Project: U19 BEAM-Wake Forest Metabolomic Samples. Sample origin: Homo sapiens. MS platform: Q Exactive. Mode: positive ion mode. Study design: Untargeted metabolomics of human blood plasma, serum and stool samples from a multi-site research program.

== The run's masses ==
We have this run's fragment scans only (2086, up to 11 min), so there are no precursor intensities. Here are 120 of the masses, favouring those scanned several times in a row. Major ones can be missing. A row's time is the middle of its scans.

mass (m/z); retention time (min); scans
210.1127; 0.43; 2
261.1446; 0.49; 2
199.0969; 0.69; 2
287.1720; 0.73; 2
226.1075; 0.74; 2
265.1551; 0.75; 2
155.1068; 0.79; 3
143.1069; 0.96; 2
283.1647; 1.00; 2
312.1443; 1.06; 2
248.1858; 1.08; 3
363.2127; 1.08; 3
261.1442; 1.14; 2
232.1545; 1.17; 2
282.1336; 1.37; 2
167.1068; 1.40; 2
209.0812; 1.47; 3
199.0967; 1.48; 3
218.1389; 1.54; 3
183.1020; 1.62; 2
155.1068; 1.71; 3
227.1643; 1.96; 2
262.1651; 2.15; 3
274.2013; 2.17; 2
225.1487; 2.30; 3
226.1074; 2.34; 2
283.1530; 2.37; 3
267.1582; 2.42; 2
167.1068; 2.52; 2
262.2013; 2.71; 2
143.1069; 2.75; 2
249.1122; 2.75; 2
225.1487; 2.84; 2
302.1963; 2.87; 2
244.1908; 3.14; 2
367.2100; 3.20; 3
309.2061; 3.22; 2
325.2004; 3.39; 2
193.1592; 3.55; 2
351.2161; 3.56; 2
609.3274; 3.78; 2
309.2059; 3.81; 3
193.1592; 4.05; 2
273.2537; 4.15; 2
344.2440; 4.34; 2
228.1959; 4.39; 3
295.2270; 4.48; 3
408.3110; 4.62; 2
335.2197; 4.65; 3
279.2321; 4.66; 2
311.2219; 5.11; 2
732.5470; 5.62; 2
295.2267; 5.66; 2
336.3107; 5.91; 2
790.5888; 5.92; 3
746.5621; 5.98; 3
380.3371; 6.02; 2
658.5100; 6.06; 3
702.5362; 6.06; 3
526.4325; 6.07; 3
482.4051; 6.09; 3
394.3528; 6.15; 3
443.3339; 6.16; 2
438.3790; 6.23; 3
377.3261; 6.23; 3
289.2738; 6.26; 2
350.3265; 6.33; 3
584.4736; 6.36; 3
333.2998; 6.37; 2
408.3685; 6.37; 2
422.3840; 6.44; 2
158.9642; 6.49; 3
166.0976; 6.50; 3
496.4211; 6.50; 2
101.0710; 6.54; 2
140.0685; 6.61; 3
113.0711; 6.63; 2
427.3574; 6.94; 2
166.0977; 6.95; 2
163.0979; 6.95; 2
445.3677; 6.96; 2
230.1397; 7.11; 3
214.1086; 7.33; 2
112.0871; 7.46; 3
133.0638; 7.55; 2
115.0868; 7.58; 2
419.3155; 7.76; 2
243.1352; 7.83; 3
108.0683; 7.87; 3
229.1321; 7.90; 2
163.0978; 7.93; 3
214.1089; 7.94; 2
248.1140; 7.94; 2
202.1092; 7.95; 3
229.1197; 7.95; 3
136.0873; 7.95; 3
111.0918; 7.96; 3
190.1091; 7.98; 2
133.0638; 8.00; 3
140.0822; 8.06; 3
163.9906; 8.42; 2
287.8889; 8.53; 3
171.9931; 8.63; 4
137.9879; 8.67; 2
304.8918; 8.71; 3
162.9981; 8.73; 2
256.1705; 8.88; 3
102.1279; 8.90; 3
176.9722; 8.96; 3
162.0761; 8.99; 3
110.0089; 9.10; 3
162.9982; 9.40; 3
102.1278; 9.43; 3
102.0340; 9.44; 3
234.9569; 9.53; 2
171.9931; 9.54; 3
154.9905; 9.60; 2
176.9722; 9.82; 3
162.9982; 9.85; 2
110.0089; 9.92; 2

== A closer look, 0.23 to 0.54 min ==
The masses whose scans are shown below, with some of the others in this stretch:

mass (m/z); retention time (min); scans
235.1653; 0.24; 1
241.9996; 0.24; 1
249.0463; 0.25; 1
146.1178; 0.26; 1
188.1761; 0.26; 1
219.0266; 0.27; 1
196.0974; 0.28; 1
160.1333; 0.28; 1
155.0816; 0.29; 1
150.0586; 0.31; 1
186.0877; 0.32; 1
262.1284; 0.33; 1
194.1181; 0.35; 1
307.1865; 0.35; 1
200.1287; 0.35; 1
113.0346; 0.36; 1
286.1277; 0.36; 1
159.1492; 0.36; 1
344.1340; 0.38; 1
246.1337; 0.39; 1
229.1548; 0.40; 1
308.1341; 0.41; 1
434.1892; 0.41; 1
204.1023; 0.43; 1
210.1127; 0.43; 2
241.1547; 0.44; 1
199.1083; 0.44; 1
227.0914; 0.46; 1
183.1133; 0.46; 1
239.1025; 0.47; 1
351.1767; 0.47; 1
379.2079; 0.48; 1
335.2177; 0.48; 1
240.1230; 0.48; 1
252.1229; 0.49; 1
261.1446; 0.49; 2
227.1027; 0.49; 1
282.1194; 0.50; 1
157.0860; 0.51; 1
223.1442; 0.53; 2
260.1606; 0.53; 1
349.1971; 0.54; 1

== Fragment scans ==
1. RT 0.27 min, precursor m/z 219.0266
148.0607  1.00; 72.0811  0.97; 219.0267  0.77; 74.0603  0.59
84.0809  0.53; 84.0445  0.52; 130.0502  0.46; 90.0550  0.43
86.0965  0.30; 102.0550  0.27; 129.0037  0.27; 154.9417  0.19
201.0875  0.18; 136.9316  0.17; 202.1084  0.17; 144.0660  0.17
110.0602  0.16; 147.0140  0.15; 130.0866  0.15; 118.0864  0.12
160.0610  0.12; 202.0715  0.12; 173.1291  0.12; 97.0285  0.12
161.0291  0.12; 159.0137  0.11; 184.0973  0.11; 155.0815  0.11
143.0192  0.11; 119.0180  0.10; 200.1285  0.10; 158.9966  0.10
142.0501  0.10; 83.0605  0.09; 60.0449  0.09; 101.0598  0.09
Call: By mass alone: 130.0502 C5H8NO3+, 102.0550 C4H8NO2+, 90.0550 C3H8NO2+, 84.0445 C4H6NO+, 74.0603 C3H8NO+. Often a marker: 84.0445 (glutamate or glutamine fragment); isomers are possible.

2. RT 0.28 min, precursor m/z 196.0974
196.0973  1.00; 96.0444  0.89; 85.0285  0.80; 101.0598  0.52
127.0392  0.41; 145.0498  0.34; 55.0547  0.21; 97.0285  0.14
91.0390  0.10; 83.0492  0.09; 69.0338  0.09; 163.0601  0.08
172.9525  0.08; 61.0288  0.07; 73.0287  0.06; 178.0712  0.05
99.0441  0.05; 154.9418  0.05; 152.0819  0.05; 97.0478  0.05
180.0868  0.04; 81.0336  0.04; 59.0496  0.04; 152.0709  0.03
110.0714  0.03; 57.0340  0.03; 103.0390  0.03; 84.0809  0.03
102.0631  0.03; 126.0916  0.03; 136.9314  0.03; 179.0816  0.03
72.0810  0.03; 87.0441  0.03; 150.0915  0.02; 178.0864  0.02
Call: Candidate ion formulas, none certain: C10H14NO3+, score 0.90. If right, neutral C10H13NO3, [M+H]+. Assuming C10H14NO3+: assigned product ions: 127.0392 C6H7O3+, 101.0598 C5H9O2+, 97.0285 C5H5O2+, 96.0444 C5H6NO+, 85.0285 C4H5O2+, 55.0547 C4H7+.

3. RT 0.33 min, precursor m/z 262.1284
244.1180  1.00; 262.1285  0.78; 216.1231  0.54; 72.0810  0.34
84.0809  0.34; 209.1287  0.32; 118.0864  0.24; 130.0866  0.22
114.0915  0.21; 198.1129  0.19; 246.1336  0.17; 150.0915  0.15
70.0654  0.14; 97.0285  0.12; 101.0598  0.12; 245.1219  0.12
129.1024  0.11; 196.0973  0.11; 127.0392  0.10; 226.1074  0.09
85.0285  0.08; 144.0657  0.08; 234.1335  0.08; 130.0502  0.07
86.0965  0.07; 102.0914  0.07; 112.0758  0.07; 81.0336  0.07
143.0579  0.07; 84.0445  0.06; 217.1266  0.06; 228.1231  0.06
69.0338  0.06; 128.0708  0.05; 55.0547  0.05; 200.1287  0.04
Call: Losses from the precursor: H2O to 244.1180, CH2O2 to 216.1231, CH2O2 + H2O to 198.1129, C5H8O4 to 130.0866. Composition C11H20NO6+; not identified further. Class: Fatty Acyls. This scan alone may not settle the call.

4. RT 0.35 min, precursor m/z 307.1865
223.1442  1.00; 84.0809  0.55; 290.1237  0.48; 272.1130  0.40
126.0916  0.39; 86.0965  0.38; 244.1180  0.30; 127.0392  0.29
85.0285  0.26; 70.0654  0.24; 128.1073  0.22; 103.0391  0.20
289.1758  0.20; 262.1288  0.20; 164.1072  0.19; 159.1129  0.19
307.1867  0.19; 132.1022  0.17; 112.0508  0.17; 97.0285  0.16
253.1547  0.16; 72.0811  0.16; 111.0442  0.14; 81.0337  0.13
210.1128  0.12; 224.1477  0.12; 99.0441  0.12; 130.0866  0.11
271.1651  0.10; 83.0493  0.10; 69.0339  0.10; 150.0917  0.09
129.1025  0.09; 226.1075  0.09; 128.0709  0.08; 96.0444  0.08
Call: Losses from the precursor: H2O to 289.1758, 2 H2O to 271.1651, C2H7N to 262.1288, 3 H2O to 253.1547. Ion C13H27N2O6+, likely [M+H]+ of C13H26N2O6; structure open. This scan alone may not settle the call.
Structure candidates for C13H26N2O6 [M+H]+, most likely first: CC(=O)NCCCCCNCC(=O)C(O)C(O)C(O)CO (in silico): 0.18 | not listed: 0.82

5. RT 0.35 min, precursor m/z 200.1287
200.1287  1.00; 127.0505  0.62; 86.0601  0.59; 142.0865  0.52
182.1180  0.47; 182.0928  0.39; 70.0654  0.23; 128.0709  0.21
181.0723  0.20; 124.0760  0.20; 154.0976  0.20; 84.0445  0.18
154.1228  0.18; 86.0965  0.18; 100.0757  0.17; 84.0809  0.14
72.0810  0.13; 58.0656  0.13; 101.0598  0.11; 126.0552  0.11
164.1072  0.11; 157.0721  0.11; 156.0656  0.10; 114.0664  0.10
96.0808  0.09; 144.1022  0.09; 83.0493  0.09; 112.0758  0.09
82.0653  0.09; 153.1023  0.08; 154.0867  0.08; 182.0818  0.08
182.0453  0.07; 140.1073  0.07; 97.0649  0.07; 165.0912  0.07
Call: Losses from the precursor: H2O to 182.1180, 2 H2O to 164.1072, CH2O2 to 154.1228, C2H6O to 154.0867. Fragments: 182.1180 C10H16NO2+, 142.0865 C7H12NO2+, 86.0601 C4H8NO+, 70.0654 C4H8N+. Composition C10H18NO3+; not identified further.

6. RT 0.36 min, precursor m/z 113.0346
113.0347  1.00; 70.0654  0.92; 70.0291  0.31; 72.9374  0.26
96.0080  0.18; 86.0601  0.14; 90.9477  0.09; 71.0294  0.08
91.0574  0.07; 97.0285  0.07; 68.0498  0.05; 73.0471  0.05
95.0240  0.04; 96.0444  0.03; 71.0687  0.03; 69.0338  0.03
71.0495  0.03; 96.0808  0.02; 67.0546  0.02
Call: Losses from the precursor: NH3 to 96.0080, HNCO to 70.0291. Assigned ions: 96.0080 C4H2NO2+, 70.0291 C3H4NO+. Tentative composition C4H5N2O2+.

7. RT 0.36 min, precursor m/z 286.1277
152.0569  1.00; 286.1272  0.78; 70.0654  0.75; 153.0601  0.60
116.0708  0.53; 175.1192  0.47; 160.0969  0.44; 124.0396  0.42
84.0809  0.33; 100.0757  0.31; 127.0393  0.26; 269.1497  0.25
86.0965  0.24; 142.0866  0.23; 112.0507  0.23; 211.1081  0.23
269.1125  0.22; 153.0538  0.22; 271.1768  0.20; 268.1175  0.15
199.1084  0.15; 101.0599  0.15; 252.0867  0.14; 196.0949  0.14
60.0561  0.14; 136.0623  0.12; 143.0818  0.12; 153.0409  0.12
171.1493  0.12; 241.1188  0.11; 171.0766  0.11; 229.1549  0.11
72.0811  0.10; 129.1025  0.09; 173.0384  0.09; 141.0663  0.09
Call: Losses from the precursor: H2O to 268.1175. By mass alone: 160.0969 C7H14NO3+, 124.0396 C6H6NO2+, 116.0708 C5H10NO2+, 84.0809 C5H10N+, 70.0654 C4H8N+. Often a marker: 84.0809 (lysine or pipecolate immonium), 70.0654 (proline immonium); isomers are possible.

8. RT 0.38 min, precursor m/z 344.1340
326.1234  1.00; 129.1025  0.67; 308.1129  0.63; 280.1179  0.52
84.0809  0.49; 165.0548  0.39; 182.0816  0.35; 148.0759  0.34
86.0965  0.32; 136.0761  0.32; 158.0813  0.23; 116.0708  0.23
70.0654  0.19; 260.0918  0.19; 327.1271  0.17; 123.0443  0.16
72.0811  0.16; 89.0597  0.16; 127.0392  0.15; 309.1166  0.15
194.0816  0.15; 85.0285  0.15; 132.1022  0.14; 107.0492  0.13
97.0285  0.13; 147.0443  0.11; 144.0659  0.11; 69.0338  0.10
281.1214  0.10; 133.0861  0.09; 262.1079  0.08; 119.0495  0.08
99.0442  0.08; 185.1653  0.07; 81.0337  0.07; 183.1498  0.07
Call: Losses from the precursor: H2O to 326.1234, 2 H2O to 308.1129, CH2O2 + H2O to 280.1179, C6H10O5 to 182.0816. Fragment formulas: 326.1234 C15H20NO7+, 308.1129 C15H18NO6+, 280.1179 C14H18NO5+. [M+H]+ of C15H21NO8; probably N-Fructosyl tyrosine, O=C(O)C(Cc1ccc(O)cc1)NCC1(O)OC(CO)C(O)C1O or a near isomer. Class: Carboxylic acids and derivatives.
Structure candidates for C15H21NO8 [M+H]+, most likely first: N-Fructosyl tyrosine, O=C(O)C(Cc1ccc(O)cc1)NCC1(O)OC(CO)C(O)C1O: 0.27 | N-(1-deoxy-fructopyranos-1-yl)-tyrosine betaine, O=C(O)C(Cc1ccc(O)cc1)NCC1(O)OCC(O)C(O)C1O: 0.15 | O=C(O)C(Cc1ccc(O)cc1)NCC(=O)C(O)C(O)C(O)CO: 0.03 | not listed: 0.55

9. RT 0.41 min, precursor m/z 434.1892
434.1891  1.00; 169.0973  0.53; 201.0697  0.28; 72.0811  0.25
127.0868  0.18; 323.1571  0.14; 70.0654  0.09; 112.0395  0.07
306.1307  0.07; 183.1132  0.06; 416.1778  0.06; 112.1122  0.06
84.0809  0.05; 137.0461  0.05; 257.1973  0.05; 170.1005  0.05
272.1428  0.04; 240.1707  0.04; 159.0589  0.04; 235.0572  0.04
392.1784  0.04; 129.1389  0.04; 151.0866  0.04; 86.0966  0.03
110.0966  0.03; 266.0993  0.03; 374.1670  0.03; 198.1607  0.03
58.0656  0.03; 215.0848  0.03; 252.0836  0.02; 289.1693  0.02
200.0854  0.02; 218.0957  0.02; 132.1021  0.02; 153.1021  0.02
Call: Ion C17H32N5O4S2+, likely [M+H]+ of C17H31N5O4S2; structure open. Class: Carboxylic acids and derivatives.

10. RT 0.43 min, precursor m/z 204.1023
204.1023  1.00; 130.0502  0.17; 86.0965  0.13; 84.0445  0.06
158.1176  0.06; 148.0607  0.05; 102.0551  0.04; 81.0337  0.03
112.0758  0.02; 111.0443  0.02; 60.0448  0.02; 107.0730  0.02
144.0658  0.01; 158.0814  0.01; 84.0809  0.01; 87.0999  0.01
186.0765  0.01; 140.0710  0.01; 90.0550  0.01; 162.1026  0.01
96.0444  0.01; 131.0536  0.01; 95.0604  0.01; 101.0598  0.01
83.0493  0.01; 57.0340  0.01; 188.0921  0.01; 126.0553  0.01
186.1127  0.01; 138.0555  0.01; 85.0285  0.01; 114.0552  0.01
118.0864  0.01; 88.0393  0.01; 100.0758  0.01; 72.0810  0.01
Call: Tentative composition C12H14NO2+. This scan alone may not settle the call.

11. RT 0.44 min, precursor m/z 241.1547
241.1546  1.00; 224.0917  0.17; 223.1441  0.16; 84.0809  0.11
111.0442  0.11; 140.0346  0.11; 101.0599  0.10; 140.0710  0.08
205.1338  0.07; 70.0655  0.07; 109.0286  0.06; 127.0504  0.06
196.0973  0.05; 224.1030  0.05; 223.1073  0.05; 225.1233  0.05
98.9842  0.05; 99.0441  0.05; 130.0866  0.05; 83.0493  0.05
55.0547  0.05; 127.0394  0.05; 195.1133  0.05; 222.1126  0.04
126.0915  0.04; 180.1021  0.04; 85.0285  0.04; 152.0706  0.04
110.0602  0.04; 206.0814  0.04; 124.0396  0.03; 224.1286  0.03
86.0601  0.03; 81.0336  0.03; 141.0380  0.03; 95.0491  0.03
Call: Losses from the precursor: H2O to 223.1441, 2 H2O to 205.1338, C2H7N to 196.0973, C2H6O to 195.1133. Assigned ions: 223.1441 C12H19N2O2+, 140.0346 C6H6NO3+, 111.0442 C6H7O2+, 84.0809 C5H10N+. Tentative composition C12H21N2O3+.

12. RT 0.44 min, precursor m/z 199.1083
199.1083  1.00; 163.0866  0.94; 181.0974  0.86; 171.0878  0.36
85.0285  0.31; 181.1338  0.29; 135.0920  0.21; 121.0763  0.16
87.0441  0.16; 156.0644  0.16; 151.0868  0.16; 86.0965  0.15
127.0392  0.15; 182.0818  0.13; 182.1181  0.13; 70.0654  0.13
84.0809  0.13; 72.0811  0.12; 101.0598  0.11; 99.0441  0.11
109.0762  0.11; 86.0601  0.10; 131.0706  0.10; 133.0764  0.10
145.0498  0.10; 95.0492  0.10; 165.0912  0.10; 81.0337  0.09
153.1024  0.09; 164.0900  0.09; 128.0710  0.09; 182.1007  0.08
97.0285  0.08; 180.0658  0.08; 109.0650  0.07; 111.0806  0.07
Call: Losses from the precursor: NH3 to 182.0818, H2O to 181.0974, 2 H2O to 163.0866, CH2O2 + H2O to 135.0920. By mass alone: 171.0878 C6H11N4O2+, 135.0920 C8H11N2+, 121.0763 C7H9N2+, 87.0441 C4H7O2+, 85.0285 C4H5O2+.

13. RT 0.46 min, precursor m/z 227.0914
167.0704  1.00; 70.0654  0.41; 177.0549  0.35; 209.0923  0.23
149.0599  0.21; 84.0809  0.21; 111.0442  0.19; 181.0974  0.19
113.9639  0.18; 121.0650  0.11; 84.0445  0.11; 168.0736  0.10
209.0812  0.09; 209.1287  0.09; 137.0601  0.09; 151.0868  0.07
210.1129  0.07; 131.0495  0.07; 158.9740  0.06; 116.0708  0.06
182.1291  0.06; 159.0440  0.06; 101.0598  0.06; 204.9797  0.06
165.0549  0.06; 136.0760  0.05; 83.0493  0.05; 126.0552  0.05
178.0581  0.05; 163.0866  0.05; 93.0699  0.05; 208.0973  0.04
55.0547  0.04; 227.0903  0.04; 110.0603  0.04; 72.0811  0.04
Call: Losses from the precursor: C2H4O2 to 167.0704. By mass alone: 121.0650 C8H9O+, 111.0442 C6H7O2+, 84.0809 C5H10N+, 84.0445 C4H6NO+, 70.0654 C4H8N+. Often a marker: 84.0809 (lysine or pipecolate immonium), 70.0654 (proline immonium); isomers are possible.

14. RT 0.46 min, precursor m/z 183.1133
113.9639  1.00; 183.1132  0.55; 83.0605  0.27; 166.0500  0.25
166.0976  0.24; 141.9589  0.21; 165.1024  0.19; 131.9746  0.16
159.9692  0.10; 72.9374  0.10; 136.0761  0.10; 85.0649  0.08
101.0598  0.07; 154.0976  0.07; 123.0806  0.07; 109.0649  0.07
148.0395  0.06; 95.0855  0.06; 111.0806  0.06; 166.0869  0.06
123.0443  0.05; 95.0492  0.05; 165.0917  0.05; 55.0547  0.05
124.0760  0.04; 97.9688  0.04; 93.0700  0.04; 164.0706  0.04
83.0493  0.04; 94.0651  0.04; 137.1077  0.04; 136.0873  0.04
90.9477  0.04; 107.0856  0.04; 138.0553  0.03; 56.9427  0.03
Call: Losses from the precursor: H2O to 165.1024. Composition C9H15N2O2+; not identified further. This scan alone may not settle the call. Some main peaks are unassigned, so the spectrum may be mixed.

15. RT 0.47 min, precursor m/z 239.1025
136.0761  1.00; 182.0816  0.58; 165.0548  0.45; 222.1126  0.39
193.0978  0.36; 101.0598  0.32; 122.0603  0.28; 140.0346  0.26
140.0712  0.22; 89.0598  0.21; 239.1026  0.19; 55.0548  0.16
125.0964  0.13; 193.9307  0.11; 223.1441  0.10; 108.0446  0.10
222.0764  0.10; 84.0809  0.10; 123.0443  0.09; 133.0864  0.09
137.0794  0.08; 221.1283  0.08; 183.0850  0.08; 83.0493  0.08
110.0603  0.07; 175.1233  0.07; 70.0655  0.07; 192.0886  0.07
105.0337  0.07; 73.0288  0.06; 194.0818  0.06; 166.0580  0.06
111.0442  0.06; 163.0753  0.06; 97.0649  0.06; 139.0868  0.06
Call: Losses from the precursor: CH2O2 to 193.0978. Fragments: 193.0978 C10H13N2O2+, 182.0816 C9H12NO3+, 165.0548 C9H9O3+, 136.0761 C8H10NO+. [M+H]+ of C11H14N2O4; probably Gly-Tyr, NCC(=O)NC(Cc1ccc(O)cc1)C(=O)O or a near isomer. Class: Carboxylic acids and derivatives.
Structure candidates for C11H14N2O4 [M+H]+, most likely first: Gly-Tyr, NCC(=O)NC(Cc1ccc(O)cc1)C(=O)O: 0.48 | not listed: 0.52

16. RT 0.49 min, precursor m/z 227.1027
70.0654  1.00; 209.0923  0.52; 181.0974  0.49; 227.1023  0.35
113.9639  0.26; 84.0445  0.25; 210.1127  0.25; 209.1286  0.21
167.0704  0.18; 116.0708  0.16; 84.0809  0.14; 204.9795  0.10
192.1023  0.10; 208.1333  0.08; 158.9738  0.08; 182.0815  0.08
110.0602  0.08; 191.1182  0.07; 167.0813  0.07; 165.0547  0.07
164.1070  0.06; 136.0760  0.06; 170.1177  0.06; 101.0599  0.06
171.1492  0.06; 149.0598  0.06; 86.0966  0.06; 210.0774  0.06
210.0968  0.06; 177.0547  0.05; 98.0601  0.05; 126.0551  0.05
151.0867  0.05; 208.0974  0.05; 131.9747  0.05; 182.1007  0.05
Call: Losses from the precursor: H2O to 209.0923, CH2O2 to 181.0974. Assigned ions: 209.0923 C10H13N2O3+, 181.0974 C9H13N2O2+, 70.0654 C4H8N+. [M+H]+ of C10H14N2O4; probably Cyclo(Pro-Glu), O=C(O)CCC1NC(=O)C2CCCN2C1=O or a near isomer. Class: Carboxylic acids and derivatives.

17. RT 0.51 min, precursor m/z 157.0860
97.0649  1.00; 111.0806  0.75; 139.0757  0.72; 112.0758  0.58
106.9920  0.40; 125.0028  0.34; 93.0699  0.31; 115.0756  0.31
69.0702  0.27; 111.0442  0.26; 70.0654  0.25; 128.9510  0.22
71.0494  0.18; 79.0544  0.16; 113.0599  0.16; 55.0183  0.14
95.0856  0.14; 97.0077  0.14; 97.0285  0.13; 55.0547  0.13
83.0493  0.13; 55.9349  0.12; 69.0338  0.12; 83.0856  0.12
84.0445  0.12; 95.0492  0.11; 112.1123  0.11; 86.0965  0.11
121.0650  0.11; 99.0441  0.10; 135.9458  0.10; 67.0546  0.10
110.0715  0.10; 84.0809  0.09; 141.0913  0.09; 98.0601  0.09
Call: Losses from the precursor: H2O to 139.0757, CH2O2 to 111.0806, C2H4O2 to 97.0649, CH2O2 + H2O to 93.0699. By mass alone: 139.0757 C8H11O2+, 112.0758 C6H10NO+, 111.0806 C7H11O+, 97.0649 C6H9O+, 93.0699 C7H9+.

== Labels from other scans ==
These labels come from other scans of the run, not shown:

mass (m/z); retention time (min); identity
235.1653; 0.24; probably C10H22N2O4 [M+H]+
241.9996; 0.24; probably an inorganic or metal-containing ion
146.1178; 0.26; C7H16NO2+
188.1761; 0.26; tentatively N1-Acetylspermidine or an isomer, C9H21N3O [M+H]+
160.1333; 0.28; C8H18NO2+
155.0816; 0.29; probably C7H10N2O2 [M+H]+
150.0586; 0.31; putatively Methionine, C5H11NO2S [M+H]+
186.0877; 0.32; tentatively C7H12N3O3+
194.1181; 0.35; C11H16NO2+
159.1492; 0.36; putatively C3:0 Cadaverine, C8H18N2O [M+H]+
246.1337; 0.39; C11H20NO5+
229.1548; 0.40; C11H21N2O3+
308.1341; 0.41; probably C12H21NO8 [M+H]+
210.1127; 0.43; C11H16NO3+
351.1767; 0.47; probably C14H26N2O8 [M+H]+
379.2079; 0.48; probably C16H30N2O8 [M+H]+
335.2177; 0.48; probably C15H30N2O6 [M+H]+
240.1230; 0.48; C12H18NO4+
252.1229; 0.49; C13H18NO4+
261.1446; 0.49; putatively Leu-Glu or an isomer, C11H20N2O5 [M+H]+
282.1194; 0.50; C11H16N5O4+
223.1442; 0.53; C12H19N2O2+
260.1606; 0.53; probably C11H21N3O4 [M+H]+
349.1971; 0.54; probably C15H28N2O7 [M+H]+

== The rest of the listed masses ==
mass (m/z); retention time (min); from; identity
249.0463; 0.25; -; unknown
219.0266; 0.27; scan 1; unknown
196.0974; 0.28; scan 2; unknown
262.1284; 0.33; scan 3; probably C11H20NO6+
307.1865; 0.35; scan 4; probably C13H26N2O6 [M+H]+
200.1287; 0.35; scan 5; C10H18NO3+
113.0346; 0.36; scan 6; tentatively C4H5N2O2+
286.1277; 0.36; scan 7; unknown
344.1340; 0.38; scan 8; likely N-Fructosyl tyrosine or an isomer, C15H21NO8 [M+H]+
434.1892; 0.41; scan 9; probably C17H31N5O4S2 [M+H]+
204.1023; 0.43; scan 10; tentatively C12H14NO2+
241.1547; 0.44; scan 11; tentatively C12H21N2O3+
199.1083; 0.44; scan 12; unknown
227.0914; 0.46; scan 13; unknown
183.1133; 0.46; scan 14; probably C9H15N2O2+ (the spectrum may be mixed)
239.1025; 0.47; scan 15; likely Gly-Tyr or an isomer, C11H14N2O4 [M+H]+
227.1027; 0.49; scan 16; likely Cyclo(Pro-Glu) or an isomer, C10H14N2O4 [M+H]+
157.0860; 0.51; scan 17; unknown